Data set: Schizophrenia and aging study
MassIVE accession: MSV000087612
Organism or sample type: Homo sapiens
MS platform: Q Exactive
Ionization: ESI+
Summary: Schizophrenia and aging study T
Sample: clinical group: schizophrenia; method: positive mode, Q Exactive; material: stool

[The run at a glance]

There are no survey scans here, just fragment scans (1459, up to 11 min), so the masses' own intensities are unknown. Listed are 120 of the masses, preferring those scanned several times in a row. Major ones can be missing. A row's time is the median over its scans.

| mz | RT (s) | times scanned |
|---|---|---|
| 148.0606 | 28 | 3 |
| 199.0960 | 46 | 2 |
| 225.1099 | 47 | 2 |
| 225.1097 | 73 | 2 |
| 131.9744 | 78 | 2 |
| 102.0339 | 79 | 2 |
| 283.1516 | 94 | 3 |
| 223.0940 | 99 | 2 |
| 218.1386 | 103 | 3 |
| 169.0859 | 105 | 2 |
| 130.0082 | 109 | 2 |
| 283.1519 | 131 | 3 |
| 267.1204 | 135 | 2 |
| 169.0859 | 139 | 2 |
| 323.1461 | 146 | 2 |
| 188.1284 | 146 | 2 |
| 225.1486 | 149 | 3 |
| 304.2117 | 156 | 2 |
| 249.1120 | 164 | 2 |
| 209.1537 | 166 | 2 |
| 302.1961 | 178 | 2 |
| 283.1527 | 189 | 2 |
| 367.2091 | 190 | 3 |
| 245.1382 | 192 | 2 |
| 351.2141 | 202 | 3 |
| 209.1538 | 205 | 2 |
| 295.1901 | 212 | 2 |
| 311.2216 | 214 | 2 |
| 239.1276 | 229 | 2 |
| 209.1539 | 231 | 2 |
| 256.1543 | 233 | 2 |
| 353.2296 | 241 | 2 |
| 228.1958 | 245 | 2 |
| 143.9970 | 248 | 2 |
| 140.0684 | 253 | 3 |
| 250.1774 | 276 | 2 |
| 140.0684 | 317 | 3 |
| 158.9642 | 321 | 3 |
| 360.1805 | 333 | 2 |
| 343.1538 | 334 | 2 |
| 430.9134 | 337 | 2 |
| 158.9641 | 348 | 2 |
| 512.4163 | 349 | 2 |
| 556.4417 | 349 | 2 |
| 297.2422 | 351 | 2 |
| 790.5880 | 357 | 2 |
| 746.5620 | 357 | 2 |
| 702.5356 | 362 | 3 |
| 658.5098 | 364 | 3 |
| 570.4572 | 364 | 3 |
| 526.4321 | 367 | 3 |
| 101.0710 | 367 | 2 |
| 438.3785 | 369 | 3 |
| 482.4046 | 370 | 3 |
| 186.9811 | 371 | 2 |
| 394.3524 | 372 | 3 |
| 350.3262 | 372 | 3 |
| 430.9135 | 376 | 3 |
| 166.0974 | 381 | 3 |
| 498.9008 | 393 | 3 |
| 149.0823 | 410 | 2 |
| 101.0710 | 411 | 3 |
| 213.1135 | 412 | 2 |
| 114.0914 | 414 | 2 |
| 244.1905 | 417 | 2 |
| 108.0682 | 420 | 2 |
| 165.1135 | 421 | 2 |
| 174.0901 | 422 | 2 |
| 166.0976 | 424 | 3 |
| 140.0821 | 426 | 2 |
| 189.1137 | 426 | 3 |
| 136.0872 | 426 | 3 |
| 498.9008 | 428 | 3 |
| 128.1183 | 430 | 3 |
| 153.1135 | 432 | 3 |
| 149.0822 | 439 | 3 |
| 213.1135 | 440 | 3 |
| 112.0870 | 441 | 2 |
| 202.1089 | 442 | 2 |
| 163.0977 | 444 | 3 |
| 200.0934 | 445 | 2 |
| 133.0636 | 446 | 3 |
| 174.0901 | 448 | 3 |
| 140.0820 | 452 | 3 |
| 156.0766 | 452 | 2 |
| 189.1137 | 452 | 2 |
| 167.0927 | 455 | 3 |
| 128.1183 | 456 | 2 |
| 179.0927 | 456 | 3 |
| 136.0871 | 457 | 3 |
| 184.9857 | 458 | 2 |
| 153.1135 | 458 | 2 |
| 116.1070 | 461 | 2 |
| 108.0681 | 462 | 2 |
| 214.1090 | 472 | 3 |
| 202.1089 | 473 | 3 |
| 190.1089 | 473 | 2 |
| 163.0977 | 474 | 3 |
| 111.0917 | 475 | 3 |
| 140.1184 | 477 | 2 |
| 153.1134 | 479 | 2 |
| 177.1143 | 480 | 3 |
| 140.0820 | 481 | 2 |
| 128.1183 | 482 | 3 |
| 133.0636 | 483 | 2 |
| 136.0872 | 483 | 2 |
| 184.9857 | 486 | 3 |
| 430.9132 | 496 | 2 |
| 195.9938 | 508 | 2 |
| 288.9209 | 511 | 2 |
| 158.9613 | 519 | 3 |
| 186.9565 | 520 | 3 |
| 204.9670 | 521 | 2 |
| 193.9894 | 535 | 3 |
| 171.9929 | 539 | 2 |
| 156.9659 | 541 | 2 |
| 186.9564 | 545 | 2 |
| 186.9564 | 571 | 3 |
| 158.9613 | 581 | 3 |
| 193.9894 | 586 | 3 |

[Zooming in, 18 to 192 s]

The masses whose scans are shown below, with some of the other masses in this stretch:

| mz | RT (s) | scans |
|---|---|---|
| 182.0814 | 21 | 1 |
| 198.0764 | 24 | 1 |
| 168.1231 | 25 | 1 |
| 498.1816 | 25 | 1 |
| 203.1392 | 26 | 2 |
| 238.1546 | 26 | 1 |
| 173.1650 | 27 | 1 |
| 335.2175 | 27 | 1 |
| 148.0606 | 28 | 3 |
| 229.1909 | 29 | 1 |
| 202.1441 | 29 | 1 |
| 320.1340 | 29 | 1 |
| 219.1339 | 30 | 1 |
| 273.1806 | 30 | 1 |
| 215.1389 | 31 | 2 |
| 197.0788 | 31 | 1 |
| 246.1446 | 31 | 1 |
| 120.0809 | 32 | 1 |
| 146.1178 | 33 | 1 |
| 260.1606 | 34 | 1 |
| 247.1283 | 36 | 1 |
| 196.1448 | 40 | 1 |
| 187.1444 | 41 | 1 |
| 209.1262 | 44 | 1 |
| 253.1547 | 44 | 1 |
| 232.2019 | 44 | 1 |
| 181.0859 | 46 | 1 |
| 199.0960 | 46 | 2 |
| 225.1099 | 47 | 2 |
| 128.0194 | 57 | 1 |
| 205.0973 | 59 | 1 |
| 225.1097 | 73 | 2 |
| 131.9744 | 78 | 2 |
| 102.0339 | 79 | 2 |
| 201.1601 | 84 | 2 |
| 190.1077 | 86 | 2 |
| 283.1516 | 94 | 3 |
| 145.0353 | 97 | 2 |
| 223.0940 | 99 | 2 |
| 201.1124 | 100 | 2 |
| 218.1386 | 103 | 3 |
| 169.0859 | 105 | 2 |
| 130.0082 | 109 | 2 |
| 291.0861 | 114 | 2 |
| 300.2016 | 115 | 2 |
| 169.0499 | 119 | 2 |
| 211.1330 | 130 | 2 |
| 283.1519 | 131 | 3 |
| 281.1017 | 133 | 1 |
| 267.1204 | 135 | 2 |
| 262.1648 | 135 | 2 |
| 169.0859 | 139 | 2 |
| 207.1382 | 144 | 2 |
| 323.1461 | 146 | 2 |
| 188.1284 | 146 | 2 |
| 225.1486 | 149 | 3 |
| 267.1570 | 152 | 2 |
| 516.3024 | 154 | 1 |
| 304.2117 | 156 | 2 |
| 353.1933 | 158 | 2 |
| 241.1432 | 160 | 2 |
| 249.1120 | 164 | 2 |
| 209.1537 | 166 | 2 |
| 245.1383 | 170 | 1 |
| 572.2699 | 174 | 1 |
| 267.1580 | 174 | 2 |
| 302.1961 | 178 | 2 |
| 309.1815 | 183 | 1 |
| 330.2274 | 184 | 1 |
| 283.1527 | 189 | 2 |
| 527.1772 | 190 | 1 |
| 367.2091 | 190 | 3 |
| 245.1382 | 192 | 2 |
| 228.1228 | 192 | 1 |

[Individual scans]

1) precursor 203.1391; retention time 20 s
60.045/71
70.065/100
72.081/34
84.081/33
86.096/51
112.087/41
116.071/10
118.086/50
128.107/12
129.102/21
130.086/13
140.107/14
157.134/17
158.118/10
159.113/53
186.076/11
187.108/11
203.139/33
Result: C9H19N2O3+; most likely C9H18N2O3 as [M+H]+. No structure assigned. (p = 0.88). Class: Carboxylic acids and derivatives.
Peak formulas, by exact mass: 60.045 C2H6NO+ | 70.065 C4H8N+ | 72.081 C4H10N+ | 84.081 C5H10N+ | 86.096 C5H12N+ | 116.071 C5H10NO2+ | 118.086 C5H12NO2+ | 128.107 C7H14NO+ | 129.102 C6H13N2O+ | 130.086 C6H12NO2+ | 140.107 C8H14NO+ | 157.134 C8H17N2O+ | 158.118 C8H16NO2+ | 159.113 C7H15N2O2+ | 187.108 C8H15N2O3+ | 203.139 precursor

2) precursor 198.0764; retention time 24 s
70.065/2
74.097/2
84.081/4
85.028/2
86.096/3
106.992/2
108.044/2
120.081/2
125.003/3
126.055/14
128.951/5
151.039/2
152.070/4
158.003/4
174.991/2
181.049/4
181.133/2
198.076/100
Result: C9H12NO4+; most likely C9H11NO4 as [M+H]+. No structure assigned. A better scan would help confirm this. (p = 0.77).
Peak formulas, by exact mass: 70.065 C4H8N+ | 84.081 C5H10N+ | 85.028 C4H5O2+ | 108.044 C6H6NO+ | 120.081 C8H10N+ | 126.055 C6H8NO2+ | 151.039 C8H7O3+ | 152.070 C8H10NO2+ | 181.049 C9H9O4+ | 198.076 precursor

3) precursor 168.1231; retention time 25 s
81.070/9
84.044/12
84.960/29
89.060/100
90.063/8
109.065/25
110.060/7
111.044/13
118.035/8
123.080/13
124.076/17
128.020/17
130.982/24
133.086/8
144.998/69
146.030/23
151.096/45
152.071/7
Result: [M+NH4]+ of C6H14O4; best candidate, uncertain: Triethylene glycol, OCCOCCOCCO. Much of the strong signal is not assigned to this ion.

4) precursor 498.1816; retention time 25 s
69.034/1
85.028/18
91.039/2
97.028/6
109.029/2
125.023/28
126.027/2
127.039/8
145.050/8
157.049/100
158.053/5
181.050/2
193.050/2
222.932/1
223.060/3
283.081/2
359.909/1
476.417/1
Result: C19H32NO14+; most likely C19H28O14 as [M+NH4]+. No structure assigned. (p = 1.00).
Peak formulas, by exact mass: 85.028 C4H5O2+ | 97.028 C5H5O2+ | 125.023 C6H5O3+ | 127.039 C6H7O3+ | 145.050 C6H9O4+ | 157.049 C7H9O4+
Possible structures for C19H28O14 [M+NH4]+ (probability): COc1cc(OC2OC(COC3OC(CO)C(O)C(O)C3O)C(O)C(O)C2O)cc(O)c1O (in silico): 9% | COc1c(O)cc(OC2OC(COC3OC(CO)C(O)C(O)C3O)C(O)C(O)C2O)cc1O (in silico): 4% | none of these: 87%

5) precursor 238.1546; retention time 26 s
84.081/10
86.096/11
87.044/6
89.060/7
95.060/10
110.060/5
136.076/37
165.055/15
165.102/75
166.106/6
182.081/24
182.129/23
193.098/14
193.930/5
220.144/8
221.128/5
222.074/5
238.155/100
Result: Neutral losses: H2O to 220.144, C2H7N to 193.098. By mass alone: 165.102 C9H13N2O+, 136.076 C8H10NO+, 110.060 C6H8NO+, 95.060 C5H7N2+, 89.060 C4H9O2+, 87.044 C4H7O2+, 86.096 C5H12N+, 84.081 C5H10N+.

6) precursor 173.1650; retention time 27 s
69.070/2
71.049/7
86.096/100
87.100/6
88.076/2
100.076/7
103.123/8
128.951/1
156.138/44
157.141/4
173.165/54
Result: C9H21N2O+; most likely C9H20N2O as [M+H]+. No structure assigned. (p = 0.99).
Peak formulas, by exact mass: 71.049 C4H7O+ | 86.096 C5H12N+ | 100.076 C5H10NO+ | 103.123 C5H15N2+ | 156.138 C9H18NO+ | 173.165 precursor
Possible structures for C9H20N2O [M+H]+ (probability): N-(5-aminopentyl)butanamide, CCCC(=O)NCCCCCN (in silico): 11% | N-(5-aminopentyl)-2-methylpropanamide, CC(C)C(=O)NCCCCCN: 5% | none of these: 84%

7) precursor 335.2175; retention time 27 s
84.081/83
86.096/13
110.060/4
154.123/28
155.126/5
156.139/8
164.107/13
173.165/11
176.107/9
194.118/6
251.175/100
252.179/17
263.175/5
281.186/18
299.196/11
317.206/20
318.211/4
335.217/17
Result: C15H31N2O6+; most likely C15H30N2O6 as [M+H]+. No structure assigned. (p = 0.97).
Peak formulas, by exact mass: 84.081 C5H10N+ | 86.096 C5H12N+ | 154.123 C9H16NO+ | 156.139 C9H18NO+ | 164.107 C10H14NO+ | 173.165 C9H21N2O+ | 176.107 C11H14NO+ | 251.175 C14H23N2O2+ | 263.175 C15H23N2O2+ | 281.186 C15H25N2O3+ | 299.196 C15H27N2O4+ | 317.206 C15H29N2O5+ | 335.217 precursor
Possible structures for C15H30N2O6 [M+H]+ (probability): CCCC(=O)NCCCCCNCC(=O)C(O)C(O)C(O)CO (in silico): 11% | none of these: 89%

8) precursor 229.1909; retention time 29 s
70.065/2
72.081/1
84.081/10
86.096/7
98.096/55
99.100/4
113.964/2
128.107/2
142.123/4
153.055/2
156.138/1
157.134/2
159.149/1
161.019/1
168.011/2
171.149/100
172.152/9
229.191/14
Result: C12H25N2O2+; most likely C12H24N2O2 as [M+H]+. No structure assigned. (p = 0.98).
Peak formulas, by exact mass: 84.081 C5H10N+ | 86.096 C5H12N+ | 98.096 C6H12N+ | 142.123 C8H16NO+ | 171.149 C9H19N2O+ | 229.191 precursor

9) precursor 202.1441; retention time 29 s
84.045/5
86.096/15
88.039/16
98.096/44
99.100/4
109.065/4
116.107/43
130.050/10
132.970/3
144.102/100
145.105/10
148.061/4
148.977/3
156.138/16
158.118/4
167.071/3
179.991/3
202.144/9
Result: C10H20NO3+; most likely C10H19NO3 as [M+H]+. No structure assigned. (p = 0.98). Class: Carboxylic acids and derivatives.
Peak formulas, by exact mass: 84.045 C4H6NO+ | 86.096 C5H12N+ | 88.039 C3H6NO2+ | 98.096 C6H12N+ | 109.065 C7H9O+ | 116.107 C6H14NO+ | 130.050 C5H8NO3+ | 144.102 C7H14NO2+ | 156.138 C9H18NO+ | 202.144 precursor
Possible structures for C10H19NO3 [M+H]+ (probability): CC(=O)CCNC(CC(C)C)C(=O)O (in silico): 7% | CCC(C)C(NCCC(C)=O)C(=O)O (in silico): 5% | none of these: 88%

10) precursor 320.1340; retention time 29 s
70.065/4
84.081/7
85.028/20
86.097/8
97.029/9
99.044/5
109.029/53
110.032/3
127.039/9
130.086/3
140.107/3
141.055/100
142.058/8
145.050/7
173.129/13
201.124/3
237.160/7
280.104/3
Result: C13H22NO8+; most likely C13H18O8 as [M+NH4]+. No structure assigned. (p = 0.95). Class: Organooxygen compounds.
Peak formulas, by exact mass: 85.028 C4H5O2+ | 97.029 C5H5O2+ | 99.044 C5H7O2+ | 109.029 C6H5O2+ | 127.039 C6H7O3+ | 141.055 C7H9O3+ | 145.050 C6H9O4+
Possible structures for C13H18O8 [M+NH4]+ (probability): Methoxybenzenediol + O-Hex, COc1cc(O)ccc1OC1OC(CO)C(O)C(O)C1O: 26% | COc1cc(O)cc(OC2OC(CO)C(O)C(O)C2O)c1: 13% | Tachioside, COc1cc(OC2OC(CO)C(O)C(O)C2O)ccc1O: 12% | COc1ccc(O)c(OC2OC(CO)C(O)C(O)C2O)c1: 7% | COc1c(O)cccc1OC1OC(CO)C(O)C(O)C1O: 6% | none of these: 36%

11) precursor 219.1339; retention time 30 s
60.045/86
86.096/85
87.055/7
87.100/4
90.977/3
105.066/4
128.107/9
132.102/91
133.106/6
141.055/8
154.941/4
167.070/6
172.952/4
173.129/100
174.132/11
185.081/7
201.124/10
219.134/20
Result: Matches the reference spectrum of Serylleucine. Formula C9H18N2O4, ion [M+H]+, structure CC(C)CC(NC(=O)C(N)CO)C(=O)O. A positional isomer or stereoisomer could give the same spectrum.
Peak formulas, by exact mass: 60.045 C2H6NO+ | 86.096 C5H12N+ | 87.055 C3H7N2O+ | 105.066 C3H9N2O2+ | 128.107 C7H14NO+ | 132.102 C6H14NO2+ | 173.129 C8H17N2O2+ | 201.124 C9H17N2O3+ | 219.134 precursor

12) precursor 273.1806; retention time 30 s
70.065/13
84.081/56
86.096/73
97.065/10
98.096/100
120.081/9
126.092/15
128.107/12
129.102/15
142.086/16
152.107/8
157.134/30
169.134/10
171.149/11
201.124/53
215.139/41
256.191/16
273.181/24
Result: C13H25N2O4+; most likely C13H24N2O4 as [M+H]+. No structure assigned. (p = 0.83).
Peak formulas, by exact mass: 70.065 C4H8N+ | 84.081 C5H10N+ | 86.096 C5H12N+ | 97.065 C6H9O+ | 98.096 C6H12N+ | 120.081 C8H10N+ | 126.092 C7H12NO+ | 128.107 C7H14NO+ | 129.102 C6H13N2O+ | 142.086 C7H12NO2+ | 152.107 C9H14NO+ | 157.134 C8H17N2O+ | 169.134 C9H17N2O+ | 171.149 C9H19N2O+ | 201.124 C9H17N2O3+ | 215.139 C10H19N2O3+ | 273.181 precursor

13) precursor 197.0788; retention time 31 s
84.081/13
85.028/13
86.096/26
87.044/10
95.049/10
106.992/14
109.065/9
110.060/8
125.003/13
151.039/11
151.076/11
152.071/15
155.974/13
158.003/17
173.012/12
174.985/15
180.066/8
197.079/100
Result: By mass alone: 152.071 C8H10NO2+, 87.044 C4H7O2+, 85.028 C4H5O2+.

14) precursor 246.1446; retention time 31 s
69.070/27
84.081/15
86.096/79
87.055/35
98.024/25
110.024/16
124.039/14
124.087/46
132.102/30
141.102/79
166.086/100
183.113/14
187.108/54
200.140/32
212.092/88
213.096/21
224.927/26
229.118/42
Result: C10H20N3O4+; most likely C10H19N3O4 as [M+H]+. No structure assigned. (p = 0.96). Class: Carboxylic acids and derivatives.
Peak formulas, by exact mass: 69.070 C5H9+ | 84.081 C5H10N+ | 86.096 C5H12N+ | 87.055 C3H7N2O+ | 98.024 C4H4NO2+ | 110.024 C5H4NO2+ | 124.039 C6H6NO2+ | 124.087 C6H10N3+ | 132.102 C6H14NO2+ | 141.102 C7H13N2O+ | 166.086 C9H12NO2+ | 183.113 C9H15N2O2+ | 187.108 C8H15N2O3+ | 200.140 C9H18N3O2+ | 229.118 C10H17N2O4+
Possible structures for C10H19N3O4 [M+H]+ (probability): Asparaginyl-Isoleucine, CCC(C)C(NC(=O)C(N)CC(N)=O)C(=O)O: 18% | Asn-Leu, CC(C)CC(NC(=O)C(N)CC(N)=O)C(=O)O: 4% | none of these: 78%

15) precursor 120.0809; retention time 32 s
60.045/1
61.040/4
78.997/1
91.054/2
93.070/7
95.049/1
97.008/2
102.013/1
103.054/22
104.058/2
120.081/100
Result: The ion is C8H10N+. (p = 1.00).
Peak formulas, by exact mass: 91.054 C7H7+ | 93.070 C7H9+ | 103.054 C8H7+ | 120.081 precursor

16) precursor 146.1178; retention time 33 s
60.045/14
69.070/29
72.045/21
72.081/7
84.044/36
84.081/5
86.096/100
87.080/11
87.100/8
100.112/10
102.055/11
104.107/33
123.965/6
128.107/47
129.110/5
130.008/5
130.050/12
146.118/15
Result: The ion is C7H16NO2+. (p = 1.00).
Peak formulas, by exact mass: 60.045 C2H6NO+ | 69.070 C5H9+ | 72.045 C3H6NO+ | 72.081 C4H10N+ | 84.044 C4H6NO+ | 84.081 C5H10N+ | 86.096 C5H12N+ | 87.080 C5H11O+ | 100.112 C6H14N+ | 102.055 C4H8NO2+ | 104.107 C5H14NO+ | 128.107 C7H14NO+ | 146.118 precursor

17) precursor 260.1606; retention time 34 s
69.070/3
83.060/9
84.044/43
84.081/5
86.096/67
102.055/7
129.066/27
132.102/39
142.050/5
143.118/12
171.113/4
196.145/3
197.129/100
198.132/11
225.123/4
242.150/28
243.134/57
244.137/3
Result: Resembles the [M+H]+ spectrum of gamma-Glutamylleucine (CC(C)CC(N=C(O)CCC(N)C(=O)O)C(=O)O, m/z 261.1445); the precursor differs by +HN -O. So [M+H]+ of C11H21N3O4. The scaffold is a hypothesis.
Peak formulas, by exact mass: 83.060 C4H7N2+ | 84.044 C4H6NO+ | 86.096 C5H12N+ | 102.055 C4H8NO2+ | 129.066 C5H9N2O2+ | 132.102 C6H14NO2+ | 142.050 C6H8NO3+ | 197.129 C10H17N2O2+ | 242.150 C11H20N3O3+ | 243.134 C11H19N2O4+

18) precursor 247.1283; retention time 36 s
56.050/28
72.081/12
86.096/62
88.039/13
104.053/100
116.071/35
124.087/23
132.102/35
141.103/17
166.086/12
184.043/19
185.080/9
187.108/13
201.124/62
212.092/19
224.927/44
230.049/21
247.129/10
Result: The ion is C10H19N2O5+. (p = 1.00). Class: Carboxylic acids and derivatives.
Peak formulas, by exact mass: 56.050 C3H6N+ | 72.081 C4H10N+ | 86.096 C5H12N+ | 88.039 C3H6NO2+ | 116.071 C5H10NO2+ | 132.102 C6H14NO2+ | 141.103 C7H13N2O+ | 166.086 C9H12NO2+ | 185.080 C9H13O4+ | 187.108 C8H15N2O3+ | 201.124 C9H17N2O3+ | 212.092 C10H14NO4+ | 247.129 precursor

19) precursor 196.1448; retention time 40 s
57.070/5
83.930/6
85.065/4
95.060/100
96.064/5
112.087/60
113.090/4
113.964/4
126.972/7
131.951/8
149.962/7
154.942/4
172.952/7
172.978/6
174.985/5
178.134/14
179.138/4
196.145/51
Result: C10H18N3O+; most likely C10H17N3O as [M+H]+. No structure assigned. A better scan would help confirm this. (p = 0.91).
Peak formulas, by exact mass: 57.070 C4H9+ | 95.060 C5H7N2+ | 112.087 C5H10N3+ | 178.134 C10H16N3+ | 196.145 precursor

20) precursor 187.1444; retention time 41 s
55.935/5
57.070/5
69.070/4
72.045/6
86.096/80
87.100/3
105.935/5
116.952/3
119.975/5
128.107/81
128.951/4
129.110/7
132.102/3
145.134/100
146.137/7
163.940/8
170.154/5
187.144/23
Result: N-(5-acetamidopentyl)acetamide, C9H18N2O2, [M+H]+, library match (level 2). SMILES CC(=O)NCCCCCNC(C)=O. (Organic acids and derivatives > Carboxylic acids and derivatives).
Peak formulas, by exact mass: 69.070 C5H9+ | 72.045 C3H6NO+ | 86.096 C5H12N+ | 128.107 C7H14NO+ from *CCCCCNC(C)=O | 145.134 C7H17N2O+ | 187.144 precursor

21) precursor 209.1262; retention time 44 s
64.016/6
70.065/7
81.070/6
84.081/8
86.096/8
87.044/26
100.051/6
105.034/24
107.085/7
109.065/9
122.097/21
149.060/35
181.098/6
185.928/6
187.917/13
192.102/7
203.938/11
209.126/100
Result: Comes out with scan 20, and together they fit one molecule, C9H18N2O2, as [M+H]+ there and [M+Na]+ here. That would make the ion C9H18N2NaO2+.
Peak formulas, by exact mass: 64.016 C2H3NNa+ | 70.065 C4H8N+ | 81.070 C6H9+ | 84.081 C5H10N+ | 86.096 C5H12N+ | 87.044 C4H7O2+ | 105.034 C7H5O+ | 107.085 C8H11+ | 109.065 C7H9O+ | 122.097 C8H12N+ | 209.126 precursor

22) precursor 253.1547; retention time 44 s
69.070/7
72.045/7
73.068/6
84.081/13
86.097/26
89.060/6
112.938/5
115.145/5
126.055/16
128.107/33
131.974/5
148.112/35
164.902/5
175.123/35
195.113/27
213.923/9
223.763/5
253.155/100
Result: Tentative composition C13H21N2O3+. (p = 0.78).
Peak formulas, by exact mass: 69.070 C5H9+ | 72.045 C3H6NO+ | 84.081 C5H10N+ | 86.097 C5H12N+ | 126.055 C6H8NO2+ | 128.107 C7H14NO+ | 148.112 C10H14N+ | 175.123 C11H15N2+ | 195.113 C10H15N2O2+ | 253.155 precursor
Possible structures for C13H20N2O3 [M+H]+ (probability): CC(=O)NCCCCCn1c(C=O)ccc1CO: 12% | none of these: 88%

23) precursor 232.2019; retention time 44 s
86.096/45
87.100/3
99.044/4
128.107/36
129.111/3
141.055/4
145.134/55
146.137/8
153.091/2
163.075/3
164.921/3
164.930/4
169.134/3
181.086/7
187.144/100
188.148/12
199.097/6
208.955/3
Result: C11H26N3O2+; most likely C11H22N2O2 as [M+NH4]+. No structure assigned. (p = 0.89).
Peak formulas, by exact mass: 86.096 C5H12N+ | 128.107 C7H14NO+ | 145.134 C7H17N2O+ | 187.144 C9H19N2O2+

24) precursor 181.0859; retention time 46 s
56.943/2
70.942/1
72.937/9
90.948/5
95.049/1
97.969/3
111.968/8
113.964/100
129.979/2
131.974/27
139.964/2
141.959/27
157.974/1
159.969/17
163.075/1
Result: Tentative composition C10H13O3+. Much of the strong signal is not assigned to this ion.

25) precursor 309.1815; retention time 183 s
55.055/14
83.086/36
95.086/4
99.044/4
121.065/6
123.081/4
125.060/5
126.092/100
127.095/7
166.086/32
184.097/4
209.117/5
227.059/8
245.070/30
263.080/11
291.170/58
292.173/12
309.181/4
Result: Tentative composition C16H25N2O4+. A better scan would help confirm this. (p = 0.59).
Peak formulas, by exact mass: 55.055 C4H7+ | 83.086 C6H11+ | 121.065 C8H9O+ | 125.060 C7H9O2+ | 126.092 C7H12NO+ | 166.086 C9H12NO2+ | 209.117 C12H17O3+ | 291.170 C16H23N2O3+ | 309.181 precursor

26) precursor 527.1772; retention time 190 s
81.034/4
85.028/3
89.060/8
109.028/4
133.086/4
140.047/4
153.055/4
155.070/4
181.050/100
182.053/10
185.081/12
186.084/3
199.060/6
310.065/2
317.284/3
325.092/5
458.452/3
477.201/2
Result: Tentatively COc1cc(C(=O)OCC2OC(Oc3cc(OC)c(OC)c(OC)c3)C(O)C(O)C2O)cc(OC)c1O or a related isomer (C24H30O13, [M+H]+). (p = 0.53). Class: Tannins.
Peak formulas, by exact mass: 89.060 C4H9O2+ | 133.086 C6H13O3+ | 181.050 C9H9O4+ | 185.081 C9H13O4+ | 199.060 C9H11O5+ | 325.092 C15H17O8+
Possible structures for C24H30O13 [M+H]+ (probability): COc1cc(C(=O)OCC2OC(Oc3cc(OC)c(OC)c(OC)c3)C(O)C(O)C2O)cc(OC)c1O: 12% | COc1cc(OC)c(OC2OC(COC(=O)c3cc(OC)c(O)c(OC)c3)C(O)C(O)C2O)c(OC)c1 (in silico): 4% | none of these: 84%

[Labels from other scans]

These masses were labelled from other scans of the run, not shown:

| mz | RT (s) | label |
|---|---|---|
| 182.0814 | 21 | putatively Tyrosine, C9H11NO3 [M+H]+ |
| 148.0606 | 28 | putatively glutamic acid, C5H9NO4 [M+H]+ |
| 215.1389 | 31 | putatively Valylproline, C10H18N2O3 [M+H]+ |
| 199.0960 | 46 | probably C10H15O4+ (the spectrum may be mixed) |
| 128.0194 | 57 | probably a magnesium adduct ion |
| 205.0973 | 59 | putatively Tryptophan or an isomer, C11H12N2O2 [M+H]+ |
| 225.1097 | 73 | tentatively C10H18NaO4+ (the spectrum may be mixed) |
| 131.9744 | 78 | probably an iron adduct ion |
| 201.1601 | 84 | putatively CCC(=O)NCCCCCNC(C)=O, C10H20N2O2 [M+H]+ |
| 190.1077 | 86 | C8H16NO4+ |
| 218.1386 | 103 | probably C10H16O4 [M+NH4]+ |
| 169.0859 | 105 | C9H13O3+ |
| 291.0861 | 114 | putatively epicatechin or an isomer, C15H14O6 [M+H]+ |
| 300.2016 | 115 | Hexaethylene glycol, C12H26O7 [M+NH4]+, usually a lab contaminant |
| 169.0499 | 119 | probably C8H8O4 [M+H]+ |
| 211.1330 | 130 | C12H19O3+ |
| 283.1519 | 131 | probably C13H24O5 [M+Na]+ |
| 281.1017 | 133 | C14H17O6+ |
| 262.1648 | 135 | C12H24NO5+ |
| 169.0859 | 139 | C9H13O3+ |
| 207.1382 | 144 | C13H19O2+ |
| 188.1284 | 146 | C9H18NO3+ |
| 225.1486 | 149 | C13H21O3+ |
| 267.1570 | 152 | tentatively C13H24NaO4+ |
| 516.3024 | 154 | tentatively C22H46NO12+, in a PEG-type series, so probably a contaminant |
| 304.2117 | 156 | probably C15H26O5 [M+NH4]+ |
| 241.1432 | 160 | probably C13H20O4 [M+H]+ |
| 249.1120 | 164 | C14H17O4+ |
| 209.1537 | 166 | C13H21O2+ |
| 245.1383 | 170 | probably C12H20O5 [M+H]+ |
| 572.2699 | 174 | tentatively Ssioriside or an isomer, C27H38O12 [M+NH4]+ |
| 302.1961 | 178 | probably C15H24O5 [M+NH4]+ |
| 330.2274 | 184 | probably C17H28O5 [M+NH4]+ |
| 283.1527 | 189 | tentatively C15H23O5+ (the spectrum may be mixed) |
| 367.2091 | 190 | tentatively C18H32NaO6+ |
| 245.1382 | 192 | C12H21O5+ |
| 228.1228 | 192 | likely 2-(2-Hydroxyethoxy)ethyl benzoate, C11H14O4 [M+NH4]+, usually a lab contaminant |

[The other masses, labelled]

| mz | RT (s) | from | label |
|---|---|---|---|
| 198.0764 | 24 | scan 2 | probably C9H11NO4 [M+H]+ |
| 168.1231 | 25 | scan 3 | tentatively Triethylene glycol, C6H14O4 [M+NH4]+ (the spectrum may be mixed), usually a lab contaminant |
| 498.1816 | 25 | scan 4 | probably C19H28O14 [M+NH4]+ |
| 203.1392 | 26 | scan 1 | probably C9H18N2O3 [M+H]+ |
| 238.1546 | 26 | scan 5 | not assigned |
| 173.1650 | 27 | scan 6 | probably C9H20N2O [M+H]+ |
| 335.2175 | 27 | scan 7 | probably C15H30N2O6 [M+H]+ |
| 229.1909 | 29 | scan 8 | probably C12H24N2O2 [M+H]+ |
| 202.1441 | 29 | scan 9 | probably C10H19NO3 [M+H]+ |
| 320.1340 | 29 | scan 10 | probably C13H18O8 [M+NH4]+ |
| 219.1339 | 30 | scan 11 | putatively Serylleucine or an isomer, C9H18N2O4 [M+H]+ |
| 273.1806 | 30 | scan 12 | probably C13H24N2O4 [M+H]+ |
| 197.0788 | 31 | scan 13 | not assigned |
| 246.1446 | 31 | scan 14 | probably C10H19N3O4 [M+H]+ |
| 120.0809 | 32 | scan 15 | C8H10N+ |
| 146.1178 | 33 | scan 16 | C7H16NO2+ |
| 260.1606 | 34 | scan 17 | probably C11H21N3O4 [M+H]+ |
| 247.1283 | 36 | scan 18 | C10H19N2O5+ |
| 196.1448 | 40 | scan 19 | probably C10H17N3O [M+H]+ |
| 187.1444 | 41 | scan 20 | putatively N-(5-acetamidopentyl)acetamide, C9H18N2O2 [M+H]+ |
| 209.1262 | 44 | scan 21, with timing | probably [M+Na]+ of the molecule that gives 187.1444 (putatively N-(5-acetamidopentyl)acetamide) |
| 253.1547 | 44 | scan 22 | tentatively C13H21N2O3+ |
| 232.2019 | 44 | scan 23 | probably C11H22N2O2 [M+NH4]+ |
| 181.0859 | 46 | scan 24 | tentatively C10H13O3+ (the spectrum may be mixed) |
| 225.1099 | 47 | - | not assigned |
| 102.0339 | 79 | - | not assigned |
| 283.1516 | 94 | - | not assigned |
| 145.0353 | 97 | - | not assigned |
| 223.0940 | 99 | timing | probably [M+Na]+ of the molecule that gives 218.1386 (C10H16O4) |
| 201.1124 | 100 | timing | probably [M+H]+ of the molecule that gives 218.1386 (C10H16O4) |
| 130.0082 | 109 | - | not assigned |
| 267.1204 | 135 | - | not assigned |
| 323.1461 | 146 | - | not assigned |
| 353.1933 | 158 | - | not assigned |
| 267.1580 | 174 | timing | probably [M+H-H2O]+ of the molecule that gives 302.1961 (C15H24O5) |
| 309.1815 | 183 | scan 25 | tentatively C16H25N2O4+ |
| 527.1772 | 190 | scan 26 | tentatively COc1cc(C(=O)OCC2OC(Oc3cc(OC)c(OC)c(OC)c3)C(O)C(O)C2O)cc(OC)c1O or an isomer, C24H30O13 [M+H]+ |

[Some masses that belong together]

- At 41 s, 2 masses probably come from one molecule, putatively N-(5-acetamidopentyl)acetamide (C9H18N2O2): 187.1444 [M+H]+ and 209.1262 [M+Na]+.
- At 103 s, 3 masses probably come from one molecule, C10H16O4: 218.1386 [M+NH4]+, 201.1124 [M+H]+ and 223.0940 [M+Na]+.
- At 178 s, 2 masses probably come from one molecule, C15H24O5: 302.1961 [M+NH4]+ and 267.1580 [M+H-H2O]+.